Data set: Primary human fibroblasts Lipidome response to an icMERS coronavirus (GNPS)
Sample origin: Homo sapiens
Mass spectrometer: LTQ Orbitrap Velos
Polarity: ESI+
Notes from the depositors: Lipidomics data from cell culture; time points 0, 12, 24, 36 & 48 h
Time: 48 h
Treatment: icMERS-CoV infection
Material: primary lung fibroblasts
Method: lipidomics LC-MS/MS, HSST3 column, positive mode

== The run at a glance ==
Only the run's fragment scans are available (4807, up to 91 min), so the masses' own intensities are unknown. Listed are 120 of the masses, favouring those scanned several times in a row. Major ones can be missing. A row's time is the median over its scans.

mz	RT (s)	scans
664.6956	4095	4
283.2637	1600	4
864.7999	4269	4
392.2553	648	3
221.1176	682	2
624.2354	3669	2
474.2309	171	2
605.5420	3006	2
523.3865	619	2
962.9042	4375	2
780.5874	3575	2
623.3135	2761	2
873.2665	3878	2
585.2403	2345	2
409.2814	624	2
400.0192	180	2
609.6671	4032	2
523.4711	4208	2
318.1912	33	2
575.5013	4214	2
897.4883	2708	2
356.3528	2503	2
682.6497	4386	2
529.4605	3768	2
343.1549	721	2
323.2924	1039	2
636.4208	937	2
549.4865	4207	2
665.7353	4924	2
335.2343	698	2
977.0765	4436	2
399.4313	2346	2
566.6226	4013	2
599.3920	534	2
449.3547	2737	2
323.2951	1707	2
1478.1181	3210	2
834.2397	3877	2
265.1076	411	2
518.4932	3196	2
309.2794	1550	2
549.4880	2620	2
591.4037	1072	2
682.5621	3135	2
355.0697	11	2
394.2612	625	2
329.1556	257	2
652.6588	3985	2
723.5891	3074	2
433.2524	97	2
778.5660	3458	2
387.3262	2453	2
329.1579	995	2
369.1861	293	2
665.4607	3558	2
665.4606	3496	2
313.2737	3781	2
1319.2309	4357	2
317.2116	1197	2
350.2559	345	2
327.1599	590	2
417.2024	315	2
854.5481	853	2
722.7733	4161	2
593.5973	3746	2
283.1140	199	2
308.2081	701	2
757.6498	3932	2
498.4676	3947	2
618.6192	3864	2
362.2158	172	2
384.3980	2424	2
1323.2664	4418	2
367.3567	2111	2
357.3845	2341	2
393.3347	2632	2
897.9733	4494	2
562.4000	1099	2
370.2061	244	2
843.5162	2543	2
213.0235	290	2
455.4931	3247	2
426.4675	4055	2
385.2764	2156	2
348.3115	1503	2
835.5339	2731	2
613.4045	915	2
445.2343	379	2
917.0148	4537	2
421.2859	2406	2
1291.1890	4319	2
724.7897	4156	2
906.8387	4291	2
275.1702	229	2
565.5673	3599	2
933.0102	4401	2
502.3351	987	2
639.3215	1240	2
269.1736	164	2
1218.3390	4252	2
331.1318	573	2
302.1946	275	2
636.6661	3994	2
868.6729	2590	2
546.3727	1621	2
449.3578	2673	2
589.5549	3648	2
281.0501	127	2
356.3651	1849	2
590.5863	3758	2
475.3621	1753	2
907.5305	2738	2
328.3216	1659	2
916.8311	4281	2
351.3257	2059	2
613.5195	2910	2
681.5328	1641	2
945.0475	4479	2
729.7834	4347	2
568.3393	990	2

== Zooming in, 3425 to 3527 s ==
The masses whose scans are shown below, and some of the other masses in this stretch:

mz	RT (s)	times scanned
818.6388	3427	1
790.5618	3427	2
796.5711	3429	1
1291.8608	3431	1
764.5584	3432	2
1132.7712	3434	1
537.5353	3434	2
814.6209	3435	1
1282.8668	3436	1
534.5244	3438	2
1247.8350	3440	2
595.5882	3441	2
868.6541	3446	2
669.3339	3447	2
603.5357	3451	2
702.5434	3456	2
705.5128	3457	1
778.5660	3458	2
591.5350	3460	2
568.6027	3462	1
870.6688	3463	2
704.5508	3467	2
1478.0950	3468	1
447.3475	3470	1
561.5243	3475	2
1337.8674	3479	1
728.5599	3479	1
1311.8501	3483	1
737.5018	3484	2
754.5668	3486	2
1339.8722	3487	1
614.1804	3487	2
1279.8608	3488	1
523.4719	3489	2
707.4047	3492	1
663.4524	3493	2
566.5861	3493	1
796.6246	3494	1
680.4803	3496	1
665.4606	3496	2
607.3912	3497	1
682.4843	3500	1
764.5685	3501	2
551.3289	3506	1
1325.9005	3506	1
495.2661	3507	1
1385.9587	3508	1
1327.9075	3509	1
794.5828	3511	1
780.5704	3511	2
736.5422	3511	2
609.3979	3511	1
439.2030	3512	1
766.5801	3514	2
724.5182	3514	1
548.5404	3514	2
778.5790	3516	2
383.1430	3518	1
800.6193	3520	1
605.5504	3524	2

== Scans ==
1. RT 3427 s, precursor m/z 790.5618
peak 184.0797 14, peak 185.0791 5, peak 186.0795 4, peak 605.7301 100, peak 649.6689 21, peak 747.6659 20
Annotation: Ion formula probably C42H81NO10P+. This scan alone may not settle the call. Much of the strong signal is not assigned to this ion.

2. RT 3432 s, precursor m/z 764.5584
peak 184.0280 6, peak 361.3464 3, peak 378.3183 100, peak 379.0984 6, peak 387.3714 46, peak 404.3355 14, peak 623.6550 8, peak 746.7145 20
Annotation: Ion formula probably C44H79NO7P+. This scan alone may not settle the call.

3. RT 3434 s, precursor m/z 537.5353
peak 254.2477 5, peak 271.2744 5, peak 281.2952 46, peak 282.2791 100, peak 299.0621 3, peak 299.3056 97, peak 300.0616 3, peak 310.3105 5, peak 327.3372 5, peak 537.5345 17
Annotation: Tentatively N-[2-(hexadecanoylamino)ethyl]hexadecanamide, CCCCCCCCCCCCCCCC(=O)NCCNC(=O)CCCCCCCCCCCCCCC or a related isomer (C34H68N2O2, [M+H]+). Likely class: Fatty Acyls.
Peak formulas, by exact mass: 254.2477: C16H32NO+; 271.2744: C16H35N2O+; 281.2952: C18H37N2+; 282.2791: C18H36NO+; 299.3056: C18H39N2O+; 310.3105: C20H40NO+; 327.3372: C20H43N2O+; 537.5345: precursor

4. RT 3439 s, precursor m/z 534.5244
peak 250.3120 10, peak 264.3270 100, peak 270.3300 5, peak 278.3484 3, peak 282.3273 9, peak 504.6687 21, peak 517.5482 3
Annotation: Ion formula C35H68NO2+; adduct and structure open. This scan alone may not settle the call. Much of the strong signal is not assigned to this ion.

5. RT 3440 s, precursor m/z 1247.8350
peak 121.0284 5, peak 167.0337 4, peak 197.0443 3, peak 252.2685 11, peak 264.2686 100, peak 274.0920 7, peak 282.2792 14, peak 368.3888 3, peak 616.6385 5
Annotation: Ion formula C65H119N2O20+; adduct and structure open. Likely class: Sphingolipids.
Peak formulas, by exact mass: 121.0284: C7H5O2+; 252.2685: C17H34N+; 264.2686: C18H34N+; 274.0920: C11H16NO7+; 282.2792: C18H36NO+

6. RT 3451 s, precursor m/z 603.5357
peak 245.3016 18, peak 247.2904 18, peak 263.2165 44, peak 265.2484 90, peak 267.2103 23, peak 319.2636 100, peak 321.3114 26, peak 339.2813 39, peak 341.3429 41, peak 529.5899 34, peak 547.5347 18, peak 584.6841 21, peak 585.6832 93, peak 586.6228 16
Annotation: Ion formula probably C39H71O4+.

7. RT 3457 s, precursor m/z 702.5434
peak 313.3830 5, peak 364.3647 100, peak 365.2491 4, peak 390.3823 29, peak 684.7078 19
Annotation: Ion formula C39H77NO7P+; adduct and structure open. This scan alone may not settle the call. Much of the strong signal is not assigned to this ion.

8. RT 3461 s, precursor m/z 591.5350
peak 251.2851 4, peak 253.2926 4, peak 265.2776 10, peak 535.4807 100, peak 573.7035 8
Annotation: Ion formula probably C38H71O4+. This scan alone may not settle the call. Much of the strong signal is not assigned to this ion.

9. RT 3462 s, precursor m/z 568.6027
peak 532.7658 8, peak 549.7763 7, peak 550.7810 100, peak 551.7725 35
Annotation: Ion formula probably C37H78NO2+.

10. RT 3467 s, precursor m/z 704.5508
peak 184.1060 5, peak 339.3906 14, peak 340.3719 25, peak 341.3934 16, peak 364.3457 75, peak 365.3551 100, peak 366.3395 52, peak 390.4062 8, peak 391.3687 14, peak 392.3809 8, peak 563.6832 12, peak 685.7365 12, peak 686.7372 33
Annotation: Ion formula probably C39H77NO7P+. The selected precursor is its M+2 isotope peak.

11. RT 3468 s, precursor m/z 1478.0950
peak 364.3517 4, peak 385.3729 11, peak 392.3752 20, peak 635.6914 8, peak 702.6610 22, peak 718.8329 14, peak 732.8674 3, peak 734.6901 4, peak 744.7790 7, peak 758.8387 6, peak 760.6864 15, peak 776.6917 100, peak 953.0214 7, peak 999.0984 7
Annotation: Ion formula C82H156N2NaO14P2+; adduct and structure open. This ion alone may not settle the call. Much of the strong signal is not assigned to this ion.

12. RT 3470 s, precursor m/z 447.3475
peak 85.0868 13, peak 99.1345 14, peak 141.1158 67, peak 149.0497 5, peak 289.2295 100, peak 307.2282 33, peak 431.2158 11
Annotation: Ion C28H47O4+, likely [M+H]+ of C28H46O4; structure open. Much of the strong signal is not assigned to this ion.

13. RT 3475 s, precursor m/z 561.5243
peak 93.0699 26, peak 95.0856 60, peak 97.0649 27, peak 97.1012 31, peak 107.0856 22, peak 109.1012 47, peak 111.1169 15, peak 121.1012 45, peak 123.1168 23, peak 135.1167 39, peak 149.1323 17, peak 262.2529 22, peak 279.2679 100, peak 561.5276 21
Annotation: Ion formula probably C37H69O3+.
Peak formulas, by exact mass: 93.0699: C7H9+; 95.0856: C7H11+; 97.0649: C6H9O+; 97.1012: C7H13+; 107.0856: C8H11+; 109.1012: C8H13+; 111.1169: C8H15+; 121.1012: C9H13+; 123.1168: C9H15+; 135.1167: C10H15+; 149.1323: C11H17+; 279.2679: C19H35O+; 561.5276: precursor

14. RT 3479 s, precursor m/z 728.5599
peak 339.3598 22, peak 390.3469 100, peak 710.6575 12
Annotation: A weak lead: PE 36:1, C41H80NO8P, [M+H-H2O]+. This scan alone may not settle the call.
Peak formulas, by exact mass: 339.3598: C23H47O+

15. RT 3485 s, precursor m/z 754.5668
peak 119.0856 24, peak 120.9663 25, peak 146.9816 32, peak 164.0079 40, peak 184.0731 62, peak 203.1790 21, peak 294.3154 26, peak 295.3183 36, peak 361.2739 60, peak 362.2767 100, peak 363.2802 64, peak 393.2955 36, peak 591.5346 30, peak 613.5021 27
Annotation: Small ions: 119.0856 C9H11+.

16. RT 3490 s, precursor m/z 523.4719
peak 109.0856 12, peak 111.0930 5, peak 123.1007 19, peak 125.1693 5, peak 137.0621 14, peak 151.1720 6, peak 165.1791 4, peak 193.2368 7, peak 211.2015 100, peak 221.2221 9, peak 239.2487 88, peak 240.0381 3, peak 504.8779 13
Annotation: Ion formula C33H63O4+; adduct and structure open. This scan alone may not settle the call.

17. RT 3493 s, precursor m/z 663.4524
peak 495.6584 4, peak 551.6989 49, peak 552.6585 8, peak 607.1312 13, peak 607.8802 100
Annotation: Ion formula C42H64O4P+; adduct and structure open. This scan alone may not settle the call. Much of the strong signal is not assigned to this ion.

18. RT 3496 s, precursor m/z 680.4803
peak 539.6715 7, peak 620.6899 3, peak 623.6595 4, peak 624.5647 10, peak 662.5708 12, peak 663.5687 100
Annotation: Ion formula probably C42H67NO4P+. This ion alone may not settle the call. Much of the strong signal is not assigned to this ion.

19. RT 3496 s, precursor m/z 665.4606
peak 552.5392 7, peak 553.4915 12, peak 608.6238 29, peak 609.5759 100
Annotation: Ion formula probably C42H64O4P+. The selected precursor is its M+2 isotope peak.

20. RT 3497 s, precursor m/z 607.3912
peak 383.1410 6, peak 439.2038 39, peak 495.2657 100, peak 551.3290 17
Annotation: Ion C38H56O4P+, likely [M+H]+ of C38H55O4P; structure open. Likely class: Organic phosphoric acids and derivatives.
Peak formulas, by exact mass: 383.1410: C22H24O4P+; 439.2038: C26H32O4P+; 495.2657: C30H40O4P+; 551.3290: C34H48O4P+ (C4H8 lost)
Possible structures for C38H55O4P [M+H]+ (probability): CC(C)(C)c1ccc(OP(=O)(Oc2ccc(C(C)(C)C)cc2C(C)(C)C)Oc2ccc(C(C)(C)C)cc2C(C)(C)C)cc1 (in silico) 16%; (2-tert-butylphenyl) bis(2,4-ditert-butylphenyl) phosphate, CC(C)(C)c1ccc(OP(=O)(Oc2ccccc2C(C)(C)C)Oc2ccc(C(C)(C)C)cc2C(C)(C)C)c(C(C)(C)C)c1 4%; other 80%

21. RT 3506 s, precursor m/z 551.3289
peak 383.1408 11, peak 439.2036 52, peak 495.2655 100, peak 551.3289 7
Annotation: Ion C34H48O4P+, likely [M+H]+ of C34H47O4P; structure open.
Peak formulas, by exact mass: 383.1408: C22H24O4P+; 439.2036: C26H32O4P+; 495.2655: C30H40O4P+ (C4H8 lost); 551.3289: precursor
Possible structures for C34H47O4P [M+H]+ (probability): bis(2,4-ditert-butylphenyl) phenyl phosphate, CC(C)(C)c1ccc(OP(=O)(Oc2ccccc2)Oc2ccc(C(C)(C)C)cc2C(C)(C)C)c(C(C)(C)C)c1 26%; CC(C)(C)c1ccc(OP(=O)(Oc2ccc(C(C)(C)C)cc2)Oc2ccc(C(C)(C)C)cc2C(C)(C)C)cc1 (in silico) 3%; other 71%

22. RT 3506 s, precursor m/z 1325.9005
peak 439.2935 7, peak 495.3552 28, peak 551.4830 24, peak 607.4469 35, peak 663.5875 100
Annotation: Ion formula probably C84H127O8P2+. This ion alone may not settle the call. Much of the strong signal is not assigned to this ion.

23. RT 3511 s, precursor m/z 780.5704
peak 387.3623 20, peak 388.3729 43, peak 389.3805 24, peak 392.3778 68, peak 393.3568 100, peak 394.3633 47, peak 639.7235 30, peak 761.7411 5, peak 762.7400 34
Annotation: Ion formula probably C43H84KNO6P+. This ion alone may not settle the call.

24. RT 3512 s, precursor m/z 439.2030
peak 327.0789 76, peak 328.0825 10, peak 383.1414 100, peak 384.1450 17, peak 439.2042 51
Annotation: Ion C26H32O4P+, likely [M+H]+ of C26H31O4P; structure open.
Peak formulas, by exact mass: 327.0789: C18H16O4P+; 383.1414: C22H24O4P+ (C4H8 lost); 439.2042: precursor

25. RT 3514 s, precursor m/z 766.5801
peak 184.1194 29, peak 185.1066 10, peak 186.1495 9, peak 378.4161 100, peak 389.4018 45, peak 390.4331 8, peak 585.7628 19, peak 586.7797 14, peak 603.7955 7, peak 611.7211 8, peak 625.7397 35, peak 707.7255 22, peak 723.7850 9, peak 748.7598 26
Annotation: Ion formula probably C44H81NO7P+. This scan alone may not settle the call. Much of the strong signal is not assigned to this ion.

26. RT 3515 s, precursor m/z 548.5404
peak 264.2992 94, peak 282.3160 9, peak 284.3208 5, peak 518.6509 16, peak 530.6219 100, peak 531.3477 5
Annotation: Ion formula C36H70NO2+; adduct and structure open. This scan alone may not settle the call. Much of the strong signal is not assigned to this ion.

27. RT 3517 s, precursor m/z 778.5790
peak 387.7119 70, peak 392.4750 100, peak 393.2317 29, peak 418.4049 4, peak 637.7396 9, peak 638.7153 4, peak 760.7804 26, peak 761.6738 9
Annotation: Ion formula C45H81NO7P+; adduct and structure open. This scan alone may not settle the call. Much of the strong signal is not assigned to this ion.

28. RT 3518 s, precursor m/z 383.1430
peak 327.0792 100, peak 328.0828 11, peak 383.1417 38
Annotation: Ion formula probably C22H24O4P+. This scan alone may not settle the call.
Peak formulas, by exact mass: 327.0792: C18H16O4P+ (C4H8 lost); 383.1417: precursor
Possible structures for C22H23O4P [M+H]+ (probability): (2-tert-butylphenyl) diphenyl phosphate, CC(C)(C)c1ccccc1OP(=O)(Oc1ccccc1)Oc1ccccc1 17%; (4-tert-butylphenyl) diphenyl phosphate, CC(C)(C)c1ccc(OP(=O)(Oc2ccccc2)Oc2ccccc2)cc1 12%; other 71%

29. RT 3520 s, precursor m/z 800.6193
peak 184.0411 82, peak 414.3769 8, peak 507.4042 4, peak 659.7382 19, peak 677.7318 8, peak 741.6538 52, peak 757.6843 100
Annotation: Ion formula probably C45H87NO8P+. This scan alone may not settle the call.

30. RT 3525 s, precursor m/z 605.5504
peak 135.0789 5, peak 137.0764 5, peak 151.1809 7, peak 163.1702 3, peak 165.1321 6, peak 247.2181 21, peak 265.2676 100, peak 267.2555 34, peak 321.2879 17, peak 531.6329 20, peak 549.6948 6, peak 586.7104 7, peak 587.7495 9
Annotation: Ion formula C39H73O4+; adduct and structure open. This scan alone may not settle the call.

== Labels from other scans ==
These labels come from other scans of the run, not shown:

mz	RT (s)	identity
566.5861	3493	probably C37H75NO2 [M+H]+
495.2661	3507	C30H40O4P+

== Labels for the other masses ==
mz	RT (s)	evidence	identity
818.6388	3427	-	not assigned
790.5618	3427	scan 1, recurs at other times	tentatively C42H81NO10P+ (the spectrum may be mixed) (perhaps background, or a peak's tail)
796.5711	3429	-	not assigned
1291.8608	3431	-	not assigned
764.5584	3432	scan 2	tentatively C44H79NO7P+
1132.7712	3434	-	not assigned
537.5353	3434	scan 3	tentatively N-[2-(hexadecanoylamino)ethyl]hexadecanamide or an isomer, C34H68N2O2 [M+H]+, usually a lab contaminant
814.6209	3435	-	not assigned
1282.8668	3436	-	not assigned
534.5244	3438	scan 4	probably C35H68NO2+ (the spectrum may be mixed)
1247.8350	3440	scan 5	C65H119N2O20+
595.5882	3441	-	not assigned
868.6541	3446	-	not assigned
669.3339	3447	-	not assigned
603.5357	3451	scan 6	tentatively C39H71O4+
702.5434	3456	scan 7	probably C39H77NO7P+ (the spectrum may be mixed)
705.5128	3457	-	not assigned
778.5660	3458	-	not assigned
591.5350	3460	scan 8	tentatively C38H71O4+ (the spectrum may be mixed)
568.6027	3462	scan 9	tentatively C37H78NO2+
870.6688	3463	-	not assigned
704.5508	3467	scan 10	perhaps an isotope peak of C39H77NO7P+
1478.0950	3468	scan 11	probably C82H156N2NaO14P2+ (the spectrum may be mixed)
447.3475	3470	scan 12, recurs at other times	probably C28H46O4 [M+H]+ (the spectrum may be mixed) (perhaps background, or a peak's tail)
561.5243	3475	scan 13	tentatively C37H69O3+
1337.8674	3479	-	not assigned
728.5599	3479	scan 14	tentatively PE 36:1, C41H80NO8P [M+H-H2O]+
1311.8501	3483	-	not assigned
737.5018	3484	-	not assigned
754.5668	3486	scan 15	not assigned
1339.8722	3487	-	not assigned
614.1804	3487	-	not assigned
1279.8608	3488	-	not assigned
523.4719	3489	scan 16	probably C33H63O4+
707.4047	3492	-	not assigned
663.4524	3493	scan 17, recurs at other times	probably C42H64O4P+ (the spectrum may be mixed) (perhaps background, or a peak's tail)
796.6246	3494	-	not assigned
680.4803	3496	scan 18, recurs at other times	tentatively C42H67NO4P+ (the spectrum may be mixed) (perhaps background, or a peak's tail)
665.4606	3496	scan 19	perhaps an isotope peak of C42H64O4P+
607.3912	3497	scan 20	probably C38H55O4P [M+H]+
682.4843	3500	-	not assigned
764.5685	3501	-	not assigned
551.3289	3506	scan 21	probably C34H47O4P [M+H]+
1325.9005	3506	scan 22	tentatively C84H127O8P2+ (the spectrum may be mixed)
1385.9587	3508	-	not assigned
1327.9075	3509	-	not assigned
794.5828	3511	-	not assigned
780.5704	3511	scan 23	tentatively C43H84KNO6P+
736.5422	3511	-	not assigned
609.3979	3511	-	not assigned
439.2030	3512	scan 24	probably C26H31O4P [M+H]+
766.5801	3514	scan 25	tentatively C44H81NO7P+ (the spectrum may be mixed)
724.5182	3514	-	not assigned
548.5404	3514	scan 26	probably C36H70NO2+ (the spectrum may be mixed)
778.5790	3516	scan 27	probably C45H81NO7P+ (the spectrum may be mixed)
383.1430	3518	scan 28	tentatively C22H24O4P+
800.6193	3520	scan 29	tentatively C45H87NO8P+
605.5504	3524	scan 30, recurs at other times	probably C39H73O4+ (perhaps background, or a peak's tail)